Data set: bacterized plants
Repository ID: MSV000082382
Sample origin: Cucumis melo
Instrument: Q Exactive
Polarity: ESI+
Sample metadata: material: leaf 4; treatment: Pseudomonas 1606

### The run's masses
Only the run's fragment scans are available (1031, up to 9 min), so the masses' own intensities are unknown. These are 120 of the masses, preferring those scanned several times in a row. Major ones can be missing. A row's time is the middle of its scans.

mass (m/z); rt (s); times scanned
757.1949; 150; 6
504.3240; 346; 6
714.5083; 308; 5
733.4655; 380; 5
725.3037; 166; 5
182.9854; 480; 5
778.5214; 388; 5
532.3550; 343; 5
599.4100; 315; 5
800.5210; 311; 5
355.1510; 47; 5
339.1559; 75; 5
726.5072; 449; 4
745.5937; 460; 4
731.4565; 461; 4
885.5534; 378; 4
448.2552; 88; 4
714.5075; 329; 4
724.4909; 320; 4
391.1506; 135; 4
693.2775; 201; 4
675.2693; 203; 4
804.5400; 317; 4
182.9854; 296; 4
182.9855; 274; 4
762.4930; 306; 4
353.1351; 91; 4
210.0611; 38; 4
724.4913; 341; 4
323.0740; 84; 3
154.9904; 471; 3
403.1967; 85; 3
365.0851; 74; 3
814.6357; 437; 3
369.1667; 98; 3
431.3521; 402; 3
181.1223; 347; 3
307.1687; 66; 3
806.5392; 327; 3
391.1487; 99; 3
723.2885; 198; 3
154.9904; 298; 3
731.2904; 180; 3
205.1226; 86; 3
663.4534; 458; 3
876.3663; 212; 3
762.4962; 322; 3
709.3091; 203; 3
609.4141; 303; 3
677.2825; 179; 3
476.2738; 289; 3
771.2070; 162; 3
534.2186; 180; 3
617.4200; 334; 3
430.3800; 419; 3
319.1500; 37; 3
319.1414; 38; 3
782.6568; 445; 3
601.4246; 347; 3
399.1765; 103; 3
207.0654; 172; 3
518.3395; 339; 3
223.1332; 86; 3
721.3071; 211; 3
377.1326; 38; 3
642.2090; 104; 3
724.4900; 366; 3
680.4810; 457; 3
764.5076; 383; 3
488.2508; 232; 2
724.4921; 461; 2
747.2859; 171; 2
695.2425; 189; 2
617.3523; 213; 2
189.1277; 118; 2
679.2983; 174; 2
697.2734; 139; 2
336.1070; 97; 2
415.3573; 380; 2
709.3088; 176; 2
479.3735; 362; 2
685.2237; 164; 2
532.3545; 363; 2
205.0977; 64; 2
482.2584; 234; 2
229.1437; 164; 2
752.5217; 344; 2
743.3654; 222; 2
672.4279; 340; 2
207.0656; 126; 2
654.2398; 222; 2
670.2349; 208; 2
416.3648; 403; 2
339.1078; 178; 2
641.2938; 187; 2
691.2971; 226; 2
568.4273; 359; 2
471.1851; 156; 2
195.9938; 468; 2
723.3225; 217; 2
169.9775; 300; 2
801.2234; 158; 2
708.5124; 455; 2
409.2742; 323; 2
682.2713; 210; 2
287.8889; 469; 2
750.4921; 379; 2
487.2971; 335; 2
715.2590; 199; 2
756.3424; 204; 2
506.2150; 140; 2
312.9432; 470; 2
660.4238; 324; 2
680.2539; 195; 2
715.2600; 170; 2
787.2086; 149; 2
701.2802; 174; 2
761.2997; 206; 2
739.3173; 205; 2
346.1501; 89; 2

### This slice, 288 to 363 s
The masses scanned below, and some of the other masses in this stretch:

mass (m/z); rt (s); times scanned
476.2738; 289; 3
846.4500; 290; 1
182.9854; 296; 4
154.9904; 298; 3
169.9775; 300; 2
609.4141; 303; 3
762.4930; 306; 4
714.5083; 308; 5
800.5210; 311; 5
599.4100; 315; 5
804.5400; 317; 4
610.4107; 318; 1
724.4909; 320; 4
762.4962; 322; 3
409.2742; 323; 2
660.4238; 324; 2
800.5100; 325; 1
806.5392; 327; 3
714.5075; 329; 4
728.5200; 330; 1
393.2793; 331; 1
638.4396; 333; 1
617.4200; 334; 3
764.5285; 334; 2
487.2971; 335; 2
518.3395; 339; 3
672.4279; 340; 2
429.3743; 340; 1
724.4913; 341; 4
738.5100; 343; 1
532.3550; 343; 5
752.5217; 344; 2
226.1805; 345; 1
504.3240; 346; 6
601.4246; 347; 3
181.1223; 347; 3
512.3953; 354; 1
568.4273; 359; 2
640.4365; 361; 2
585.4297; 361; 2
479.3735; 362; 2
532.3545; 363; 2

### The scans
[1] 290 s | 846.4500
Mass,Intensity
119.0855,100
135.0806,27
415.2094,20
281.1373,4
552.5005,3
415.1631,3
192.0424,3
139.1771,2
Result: By mass alone: 135.0806 C9H11O+, 119.0855 C9H11+.

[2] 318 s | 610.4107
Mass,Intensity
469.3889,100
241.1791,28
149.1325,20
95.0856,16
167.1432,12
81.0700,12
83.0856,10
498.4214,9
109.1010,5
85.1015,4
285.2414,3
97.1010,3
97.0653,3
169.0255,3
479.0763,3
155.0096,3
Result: By mass alone: 167.1432 C11H19O+, 149.1325 C11H17+, 109.1010 C8H13+, 95.0856 C7H11+, 83.0856 C6H11+, 81.0700 C6H9+.

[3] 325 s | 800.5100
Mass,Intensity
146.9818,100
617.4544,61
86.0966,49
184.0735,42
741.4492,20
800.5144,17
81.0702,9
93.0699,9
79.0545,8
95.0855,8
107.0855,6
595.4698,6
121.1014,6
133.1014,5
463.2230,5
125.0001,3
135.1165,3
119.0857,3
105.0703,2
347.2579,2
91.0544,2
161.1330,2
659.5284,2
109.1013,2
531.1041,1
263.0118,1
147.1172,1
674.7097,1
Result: By mass alone: 133.1014 C10H13+, 121.1014 C9H13+, 107.0855 C8H11+, 95.0855 C7H11+, 93.0699 C7H9+, 86.0966 C5H12N+, 81.0702 C6H9+, 79.0545 C6H7+.

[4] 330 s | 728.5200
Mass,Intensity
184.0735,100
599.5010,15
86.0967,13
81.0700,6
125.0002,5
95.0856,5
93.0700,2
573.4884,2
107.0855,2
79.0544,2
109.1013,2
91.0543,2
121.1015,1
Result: Level 3: PC 32:3 | C40H74NO8P | [M+H]+.
Annotated peaks: m/z 81.0700 C6H9+; m/z 86.0967 C5H12N+; m/z 95.0856 C7H11+; m/z 125.0002 C2H6O4P+; m/z 184.0735 C5H15NO4P+

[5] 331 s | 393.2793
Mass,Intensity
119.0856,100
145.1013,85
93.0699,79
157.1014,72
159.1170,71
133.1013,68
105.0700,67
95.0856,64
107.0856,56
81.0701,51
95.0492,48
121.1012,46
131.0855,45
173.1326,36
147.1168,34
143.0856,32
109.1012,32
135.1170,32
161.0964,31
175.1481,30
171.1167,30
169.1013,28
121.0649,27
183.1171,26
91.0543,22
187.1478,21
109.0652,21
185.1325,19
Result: Likely formula C27H36O2 ([M+H]+, ion C27H37O2+). Confidence 0.75. Likely class: Prenol lipids.
Chance of each structure for C27H36O2 [M+H]+: 3-hydroxy-10'-apo-alpha-carotenal, CC(C=CC=O)=CC=CC=C(C)C=CC=C(C)C=CC1C(C)=CC(O)CC1(C)C 37%; other 63%
Annotated peaks: m/z 81.0701 C6H9+; m/z 91.0543 C7H7+; m/z 93.0699 C7H9+; m/z 95.0492 C6H7O+; m/z 95.0856 C7H11+; m/z 105.0700 C8H9+; m/z 107.0856 C8H11+; m/z 109.0652 C7H9O+; m/z 109.1012 C8H13+; m/z 119.0856 C9H11+; m/z 121.0649 C8H9O+; m/z 121.1012 C9H13+; m/z 131.0855 C10H11+; m/z 133.1013 C10H13+; m/z 135.1170 C10H15+; m/z 143.0856 C11H11+; m/z 145.1013 C11H13+; m/z 147.1168 C11H15+; m/z 157.1014 C12H13+; m/z 159.1170 C12H15+; m/z 161.0964 C11H13O+; m/z 169.1013 C13H13+; m/z 171.1167 C13H15+; m/z 173.1326 C13H17+; m/z 175.1481 C13H19+; m/z 183.1171 C14H15+; m/z 185.1325 C14H17+; m/z 187.1478 C14H19+

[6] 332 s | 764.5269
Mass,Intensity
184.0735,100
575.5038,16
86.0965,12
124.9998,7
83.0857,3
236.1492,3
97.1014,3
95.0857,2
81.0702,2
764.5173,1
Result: Precursor ion composition C43H75NO8P+; no structure assigned.
Annotated peaks: m/z 86.0965 C5H12N+; m/z 124.9998 C2H6O4P+; m/z 184.0735 C5H15NO4P+; m/z 575.5038 C37H67O4+; m/z 764.5173 C43H75NO8P+ precursor

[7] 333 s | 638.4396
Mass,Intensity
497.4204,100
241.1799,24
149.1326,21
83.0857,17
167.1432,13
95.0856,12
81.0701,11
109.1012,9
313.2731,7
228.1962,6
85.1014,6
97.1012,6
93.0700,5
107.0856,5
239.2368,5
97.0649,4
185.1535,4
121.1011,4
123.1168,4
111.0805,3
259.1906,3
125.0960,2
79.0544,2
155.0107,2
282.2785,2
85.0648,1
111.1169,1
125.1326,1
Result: Ion formula C32H65NO9P+; adduct and structure open. Confidence 1.00. Likely class: Glycerophospholipids.
Annotated peaks: m/z 81.0701 C6H9+; m/z 83.0857 C6H11+; m/z 85.1014 C6H13+; m/z 93.0700 C7H9+; m/z 95.0856 C7H11+; m/z 97.0649 C6H9O+; m/z 97.1012 C7H13+; m/z 107.0856 C8H11+; m/z 109.1012 C8H13+; m/z 149.1326 C11H17+; m/z 167.1432 C11H19O+; m/z 228.1962 C13H26NO2+; m/z 239.2368 C16H31O+; m/z 241.1799 C14H25O3+; m/z 313.2731 C19H37O3+; m/z 497.4204 C30H57O5+

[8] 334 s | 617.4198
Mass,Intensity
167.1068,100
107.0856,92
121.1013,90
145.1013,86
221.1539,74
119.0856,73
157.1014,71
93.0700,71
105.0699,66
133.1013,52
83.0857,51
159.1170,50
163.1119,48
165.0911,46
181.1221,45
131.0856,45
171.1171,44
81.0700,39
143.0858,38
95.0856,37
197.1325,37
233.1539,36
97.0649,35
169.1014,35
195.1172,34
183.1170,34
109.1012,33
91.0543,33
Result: Best ion formula, uncertain: C40H57O5+. Confidence 0.87.
Annotated peaks: m/z 81.0700 C6H9+; m/z 83.0857 C6H11+; m/z 91.0543 C7H7+; m/z 93.0700 C7H9+; m/z 95.0856 C7H11+; m/z 97.0649 C6H9O+; m/z 105.0699 C8H9+; m/z 107.0856 C8H11+; m/z 109.1012 C8H13+; m/z 119.0856 C9H11+; m/z 121.1013 C9H13+; m/z 131.0856 C10H11+; m/z 133.1013 C10H13+; m/z 143.0858 C11H11+; m/z 145.1013 C11H13+; m/z 157.1014 C12H13+; m/z 159.1170 C12H15+; m/z 163.1119 C11H15O+; m/z 165.0911 C10H13O2+; m/z 167.1068 C10H15O2+; m/z 169.1014 C13H13+; m/z 171.1171 C13H15+; m/z 181.1221 C11H17O2+; m/z 183.1170 C14H15+; m/z 195.1172 C15H15+; m/z 197.1325 C15H17+; m/z 221.1539 C14H21O2+; m/z 233.1539 C15H21O2+

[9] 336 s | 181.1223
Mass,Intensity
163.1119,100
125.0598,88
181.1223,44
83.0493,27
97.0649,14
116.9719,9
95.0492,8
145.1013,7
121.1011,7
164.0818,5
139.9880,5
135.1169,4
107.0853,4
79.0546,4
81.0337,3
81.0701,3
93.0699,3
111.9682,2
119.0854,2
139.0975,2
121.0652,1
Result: Ion formula C11H17O2+; adduct and structure open. Confidence 1.00.
Annotated peaks: m/z 83.0493 C5H7O+ loss of C6H10O; m/z 95.0492 C6H7O+ loss of C5H10O; m/z 97.0649 C6H9O+ loss of C5H8O; m/z 121.1011 C9H13+ loss of C2H4O2; m/z 125.0598 C7H9O2+ loss of C4H8; m/z 135.1169 C10H15+ loss of CH2O2; m/z 145.1013 C11H13+ loss of 2 H2O; m/z 163.1119 C11H15O+ loss of H2O; m/z 181.1223 C11H17O2+ precursor

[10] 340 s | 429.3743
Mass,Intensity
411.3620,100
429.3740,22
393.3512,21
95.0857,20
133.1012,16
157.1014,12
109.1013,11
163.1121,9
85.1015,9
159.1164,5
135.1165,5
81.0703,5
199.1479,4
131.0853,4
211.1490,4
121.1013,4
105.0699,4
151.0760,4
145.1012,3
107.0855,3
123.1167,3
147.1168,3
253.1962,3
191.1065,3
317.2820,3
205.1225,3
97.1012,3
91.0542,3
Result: Ion formula C29H49O2+; adduct and structure open. Confidence 0.99. Likely class: Steroids and steroid derivatives.
Annotated peaks: m/z 81.0703 C6H9+; m/z 85.1015 C6H13+; m/z 95.0857 C7H11+; m/z 109.1013 C8H13+; m/z 131.0853 C10H11+; m/z 133.1012 C10H13+; m/z 135.1165 C10H15+; m/z 157.1014 C12H13+; m/z 159.1164 C12H15+; m/z 163.1121 C11H15O+; m/z 199.1479 C15H19+; m/z 211.1490 C16H19+; m/z 393.3512 C29H45+ loss of 2 H2O; m/z 411.3620 C29H47O+ loss of H2O; m/z 429.3740 C29H49O2+ precursor

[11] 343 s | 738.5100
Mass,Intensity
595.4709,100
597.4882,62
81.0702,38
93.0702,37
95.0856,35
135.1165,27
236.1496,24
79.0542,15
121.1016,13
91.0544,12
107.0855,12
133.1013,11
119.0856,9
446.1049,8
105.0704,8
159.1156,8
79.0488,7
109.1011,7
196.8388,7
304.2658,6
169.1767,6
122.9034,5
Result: phosphatidylethanolamine; PE 36:5; C41H72NO8P; [M+H]+.
Annotated peaks: m/z 79.0542 C6H7+; m/z 81.0702 C6H9+; m/z 91.0544 C7H7+; m/z 93.0702 C7H9+; m/z 95.0856 C7H11+; m/z 105.0704 C8H9+; m/z 107.0855 C8H11+; m/z 109.1011 C8H13+; m/z 119.0856 C9H11+; m/z 121.1016 C9H13+; m/z 133.1013 C10H13+; m/z 135.1165 C10H15+; m/z 236.1496 C10H22NO5+; m/z 597.4882 C39H65O4+

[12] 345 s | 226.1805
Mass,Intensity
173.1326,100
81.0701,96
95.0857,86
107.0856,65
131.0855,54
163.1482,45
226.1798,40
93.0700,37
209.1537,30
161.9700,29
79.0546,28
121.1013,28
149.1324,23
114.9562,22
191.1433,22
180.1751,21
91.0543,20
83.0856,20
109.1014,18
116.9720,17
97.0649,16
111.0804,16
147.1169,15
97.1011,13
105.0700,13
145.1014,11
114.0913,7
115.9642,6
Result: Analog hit: Brassylic acid | O=C(O)CCCCCCCCCCCC(=O)O | [M+H-H2O]+ | delta -0.9840 | +HN -O. Ion formula C13H24NO2+. Suggests O replaced by NH (such as acid to amide). The link is tentative.
Annotated peaks: m/z 79.0546 C6H7+; m/z 81.0701 C6H9+; m/z 83.0856 C6H11+; m/z 91.0543 C7H7+; m/z 93.0700 C7H9+; m/z 95.0857 C7H11+; m/z 97.0649 C6H9O+; m/z 97.1011 C7H13+; m/z 105.0700 C8H9+; m/z 107.0856 C8H11+; m/z 109.1014 C8H13+; m/z 111.0804 C7H11O+; m/z 114.0913 C6H12NO+; m/z 121.1013 C9H13+; m/z 131.0855 C10H11+; m/z 145.1014 C11H13+; m/z 147.1169 C11H15+; m/z 149.1324 C11H17+ loss of C2H7NO2; m/z 163.1482 C12H19+ loss of CH5NO2; m/z 173.1326 C13H17+ loss of 2 H2O + NH3; m/z 180.1751 C12H22N+ loss of CH2O2; m/z 191.1433 C13H19O+ loss of H2O + NH3; m/z 209.1537 C13H21O2+ loss of NH3; m/z 226.1798 C13H24NO2+ precursor

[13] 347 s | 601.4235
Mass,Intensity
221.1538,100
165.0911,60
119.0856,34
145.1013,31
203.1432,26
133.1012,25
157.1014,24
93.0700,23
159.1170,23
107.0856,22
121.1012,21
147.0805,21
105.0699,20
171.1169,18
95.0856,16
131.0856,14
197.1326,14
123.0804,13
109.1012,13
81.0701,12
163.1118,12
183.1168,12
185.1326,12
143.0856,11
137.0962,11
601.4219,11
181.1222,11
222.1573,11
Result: Ion formula C40H57O4+; adduct and structure open. Confidence 1.00. Likely class: Prenol lipids.
Annotated peaks: m/z 81.0701 C6H9+; m/z 93.0700 C7H9+; m/z 95.0856 C7H11+; m/z 105.0699 C8H9+; m/z 107.0856 C8H11+; m/z 109.1012 C8H13+; m/z 119.0856 C9H11+; m/z 121.1012 C9H13+; m/z 123.0804 C8H11O+; m/z 131.0856 C10H11+; m/z 133.1012 C10H13+; m/z 137.0962 C9H13O+; m/z 143.0856 C11H11+; m/z 145.1013 C11H13+; m/z 147.0805 C10H11O+; m/z 157.1014 C12H13+; m/z 159.1170 C12H15+; m/z 163.1118 C11H15O+; m/z 165.0911 C10H13O2+; m/z 171.1169 C13H15+; m/z 181.1222 C11H17O2+; m/z 183.1168 C14H15+; m/z 185.1326 C14H17+; m/z 197.1326 C15H17+; m/z 203.1432 C14H19O+; m/z 221.1538 C14H21O2+; m/z 601.4219 C40H57O4+ precursor

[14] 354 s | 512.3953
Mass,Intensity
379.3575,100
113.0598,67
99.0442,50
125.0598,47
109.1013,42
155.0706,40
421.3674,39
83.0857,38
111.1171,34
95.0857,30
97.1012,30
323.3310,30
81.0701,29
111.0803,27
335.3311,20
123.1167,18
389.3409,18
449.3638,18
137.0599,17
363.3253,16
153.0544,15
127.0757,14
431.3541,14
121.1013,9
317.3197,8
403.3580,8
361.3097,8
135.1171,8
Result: Ion formula C29H54NO6+; adduct and structure open. Confidence 0.93.
Annotated peaks: m/z 81.0701 C6H9+; m/z 83.0857 C6H11+; m/z 95.0857 C7H11+; m/z 97.1012 C7H13+; m/z 99.0442 C5H7O2+; m/z 109.1013 C8H13+; m/z 111.0803 C7H11O+; m/z 111.1171 C8H15+; m/z 113.0598 C6H9O2+; m/z 121.1013 C9H13+; m/z 123.1167 C9H15+; m/z 125.0598 C7H9O2+; m/z 127.0757 C7H11O2+; m/z 135.1171 C10H15+; m/z 137.0599 C8H9O2+; m/z 153.0544 C8H9O3+; m/z 155.0706 C8H11O3+; m/z 317.3197 C23H41+; m/z 323.3310 C22H43O+; m/z 335.3311 C23H43O+; m/z 361.3097 C24H41O2+; m/z 363.3253 C24H43O2+; m/z 379.3575 C25H47O2+; m/z 389.3409 C26H45O2+; m/z 403.3580 C27H47O2+; m/z 421.3674 C27H49O3+ loss of C2H5NO3; m/z 449.3638 C28H49O4+ loss of CH5NO2

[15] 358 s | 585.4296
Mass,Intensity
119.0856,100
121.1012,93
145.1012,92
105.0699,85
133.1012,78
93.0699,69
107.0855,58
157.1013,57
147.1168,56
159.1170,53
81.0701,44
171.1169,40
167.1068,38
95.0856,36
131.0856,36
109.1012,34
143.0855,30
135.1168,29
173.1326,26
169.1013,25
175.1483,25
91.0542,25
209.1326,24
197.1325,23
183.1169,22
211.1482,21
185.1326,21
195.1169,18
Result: Formula C40H56O3, ion [M+H]+. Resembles Antheraxanthin (CC(C=CC=C(C)C=CC1=C(C)CC(O)CC1(C)C)=CC=CC=C(C)C=CC=C(C)C=CC12OC1(C)CC(O)CC2(C)C) but not peak for peak; possibly an isomer. Class: Lipids and lipid-like molecules / Prenol lipids.
Annotated peaks: m/z 93.0699 C7H9+; m/z 95.0856 C7H11+; m/z 105.0699 C8H9+; m/z 107.0855 C8H11+; m/z 109.1012 C8H13+; m/z 119.0856 C9H11+; m/z 121.1012 C9H13+; m/z 131.0856 C10H11+; m/z 133.1012 C10H13+; m/z 135.1168 C10H15+; m/z 143.0855 C11H11+; m/z 145.1012 C11H13+; m/z 147.1168 C11H15+; m/z 157.1013 C12H13+; m/z 159.1170 C12H15+; m/z 169.1013 C13H13+; m/z 171.1169 C13H15+; m/z 173.1326 C13H17+; m/z 175.1483 C13H19+; m/z 183.1169 C14H15+; m/z 185.1326 C14H17+; m/z 195.1169 C15H15+; m/z 197.1325 C15H17+; m/z 209.1326 C16H17+; m/z 211.1482 C16H19+

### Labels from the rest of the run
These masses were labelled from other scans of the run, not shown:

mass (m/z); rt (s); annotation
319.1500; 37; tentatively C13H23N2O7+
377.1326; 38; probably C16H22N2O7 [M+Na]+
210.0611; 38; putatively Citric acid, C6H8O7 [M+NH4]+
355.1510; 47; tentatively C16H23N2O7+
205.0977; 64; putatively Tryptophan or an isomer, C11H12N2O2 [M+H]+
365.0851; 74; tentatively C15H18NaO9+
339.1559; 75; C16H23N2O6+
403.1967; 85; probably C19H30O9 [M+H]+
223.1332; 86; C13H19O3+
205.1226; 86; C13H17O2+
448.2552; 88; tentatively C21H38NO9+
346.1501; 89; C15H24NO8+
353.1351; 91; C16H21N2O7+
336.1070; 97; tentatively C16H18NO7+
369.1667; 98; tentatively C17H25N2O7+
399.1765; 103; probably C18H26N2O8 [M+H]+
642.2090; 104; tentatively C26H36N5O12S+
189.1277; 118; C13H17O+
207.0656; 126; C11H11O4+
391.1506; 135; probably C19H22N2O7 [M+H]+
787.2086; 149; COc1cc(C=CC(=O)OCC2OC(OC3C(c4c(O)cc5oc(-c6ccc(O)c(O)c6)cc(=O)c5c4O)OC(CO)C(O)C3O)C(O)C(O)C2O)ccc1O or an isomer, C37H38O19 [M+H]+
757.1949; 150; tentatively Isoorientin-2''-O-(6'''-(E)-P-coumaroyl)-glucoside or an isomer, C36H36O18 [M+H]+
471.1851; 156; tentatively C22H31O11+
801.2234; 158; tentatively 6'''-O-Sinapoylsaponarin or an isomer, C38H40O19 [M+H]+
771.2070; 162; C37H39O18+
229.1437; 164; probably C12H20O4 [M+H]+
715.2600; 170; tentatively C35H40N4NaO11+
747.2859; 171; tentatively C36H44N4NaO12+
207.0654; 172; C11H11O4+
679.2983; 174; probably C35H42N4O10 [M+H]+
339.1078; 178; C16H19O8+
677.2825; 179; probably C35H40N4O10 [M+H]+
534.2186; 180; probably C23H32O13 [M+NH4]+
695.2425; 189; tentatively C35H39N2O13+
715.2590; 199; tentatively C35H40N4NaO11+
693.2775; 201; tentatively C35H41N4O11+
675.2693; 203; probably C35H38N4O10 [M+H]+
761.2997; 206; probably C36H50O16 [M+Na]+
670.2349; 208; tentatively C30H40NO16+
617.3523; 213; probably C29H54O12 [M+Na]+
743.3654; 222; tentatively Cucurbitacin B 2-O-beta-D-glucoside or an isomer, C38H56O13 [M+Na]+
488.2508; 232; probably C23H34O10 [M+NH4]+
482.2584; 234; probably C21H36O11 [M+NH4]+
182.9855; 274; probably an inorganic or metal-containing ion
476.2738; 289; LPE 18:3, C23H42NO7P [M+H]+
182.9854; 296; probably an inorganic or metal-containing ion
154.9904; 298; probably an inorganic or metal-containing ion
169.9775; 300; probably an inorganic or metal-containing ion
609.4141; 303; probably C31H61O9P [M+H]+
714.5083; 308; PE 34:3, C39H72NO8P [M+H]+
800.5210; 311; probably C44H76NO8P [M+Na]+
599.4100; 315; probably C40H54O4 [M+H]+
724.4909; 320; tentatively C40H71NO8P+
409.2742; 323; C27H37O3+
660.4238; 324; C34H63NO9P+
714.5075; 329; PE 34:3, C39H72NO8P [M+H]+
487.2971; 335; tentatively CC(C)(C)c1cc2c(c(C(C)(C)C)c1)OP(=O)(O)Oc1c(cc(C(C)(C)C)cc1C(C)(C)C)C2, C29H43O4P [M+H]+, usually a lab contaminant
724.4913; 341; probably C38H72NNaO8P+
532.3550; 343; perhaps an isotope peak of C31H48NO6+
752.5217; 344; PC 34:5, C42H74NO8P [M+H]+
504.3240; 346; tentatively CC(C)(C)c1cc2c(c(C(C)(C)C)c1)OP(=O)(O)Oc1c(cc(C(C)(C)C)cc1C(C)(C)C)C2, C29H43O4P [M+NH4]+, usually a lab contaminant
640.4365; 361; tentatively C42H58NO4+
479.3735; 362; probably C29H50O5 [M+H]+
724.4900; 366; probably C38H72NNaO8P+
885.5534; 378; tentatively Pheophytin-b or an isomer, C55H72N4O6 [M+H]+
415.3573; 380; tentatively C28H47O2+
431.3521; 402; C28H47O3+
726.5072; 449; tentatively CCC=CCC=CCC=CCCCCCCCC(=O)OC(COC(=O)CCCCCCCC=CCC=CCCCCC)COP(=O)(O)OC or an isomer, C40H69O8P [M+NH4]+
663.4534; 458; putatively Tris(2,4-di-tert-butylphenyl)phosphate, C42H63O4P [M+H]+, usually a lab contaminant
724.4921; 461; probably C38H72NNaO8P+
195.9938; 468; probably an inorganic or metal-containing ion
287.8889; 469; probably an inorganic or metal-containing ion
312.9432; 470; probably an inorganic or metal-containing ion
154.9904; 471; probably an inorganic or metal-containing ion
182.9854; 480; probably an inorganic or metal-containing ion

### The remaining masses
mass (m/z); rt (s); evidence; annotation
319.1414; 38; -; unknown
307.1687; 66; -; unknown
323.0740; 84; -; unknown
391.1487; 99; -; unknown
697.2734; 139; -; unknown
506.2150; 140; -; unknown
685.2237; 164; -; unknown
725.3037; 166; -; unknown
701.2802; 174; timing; probably [M+Na]+ of the molecule that gives 679.2983 (C35H42N4O10)
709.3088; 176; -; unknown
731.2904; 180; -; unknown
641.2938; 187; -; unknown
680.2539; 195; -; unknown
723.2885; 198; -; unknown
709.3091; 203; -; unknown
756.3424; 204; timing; probably [M+NH4]+ of the molecule that gives 761.2997 (C36H50O16)
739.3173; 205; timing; probably [M+H]+ of the molecule that gives 761.2997 (C36H50O16)
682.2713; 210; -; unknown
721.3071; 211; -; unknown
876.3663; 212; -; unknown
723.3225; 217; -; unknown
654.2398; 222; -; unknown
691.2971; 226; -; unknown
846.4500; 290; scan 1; unknown
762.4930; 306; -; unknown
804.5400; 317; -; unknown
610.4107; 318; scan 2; unknown
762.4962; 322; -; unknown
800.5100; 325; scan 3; unknown
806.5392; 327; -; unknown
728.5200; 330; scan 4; PC 32:3, C40H74NO8P [M+H]+
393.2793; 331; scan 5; probably C27H36O2 [M+H]+
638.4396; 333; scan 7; C32H65NO9P+
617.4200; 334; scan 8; tentatively C40H57O5+
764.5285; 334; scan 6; C43H75NO8P+
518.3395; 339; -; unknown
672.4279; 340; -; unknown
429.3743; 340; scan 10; C29H49O2+
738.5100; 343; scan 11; PE 36:5, C41H72NO8P [M+H]+
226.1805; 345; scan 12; C13H24NO2+
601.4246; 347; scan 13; C40H57O4+
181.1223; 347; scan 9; C11H17O2+
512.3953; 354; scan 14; C29H54NO6+
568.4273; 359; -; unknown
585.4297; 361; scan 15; tentatively Antheraxanthin or an isomer, C40H56O3 [M+H]+
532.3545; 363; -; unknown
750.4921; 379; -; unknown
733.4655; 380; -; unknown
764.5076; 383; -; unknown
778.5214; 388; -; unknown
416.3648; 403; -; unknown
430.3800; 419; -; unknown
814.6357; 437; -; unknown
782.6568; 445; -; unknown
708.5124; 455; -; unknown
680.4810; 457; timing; probably [M+NH4]+ of the molecule that gives 663.4534 (putatively Tris(2,4-di-tert-butylphenyl)phosphate), usually a lab contaminant
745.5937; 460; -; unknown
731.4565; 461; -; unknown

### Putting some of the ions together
- At 174 s, 2 masses probably come from one molecule, C35H42N4O10: 679.2983 [M+H]+ and 701.2802 [M+Na]+.
- At 206 s, 3 masses probably come from one molecule, C36H50O16: 761.2997 [M+Na]+, 739.3173 [M+H]+ and 756.3424 [M+NH4]+.
- At 458 s, 2 masses probably come from one molecule, putatively Tris(2,4-di-tert-butylphenyl)phosphate (C42H63O4P), usually a lab contaminant: 663.4534 [M+H]+ and 680.4810 [M+NH4]+.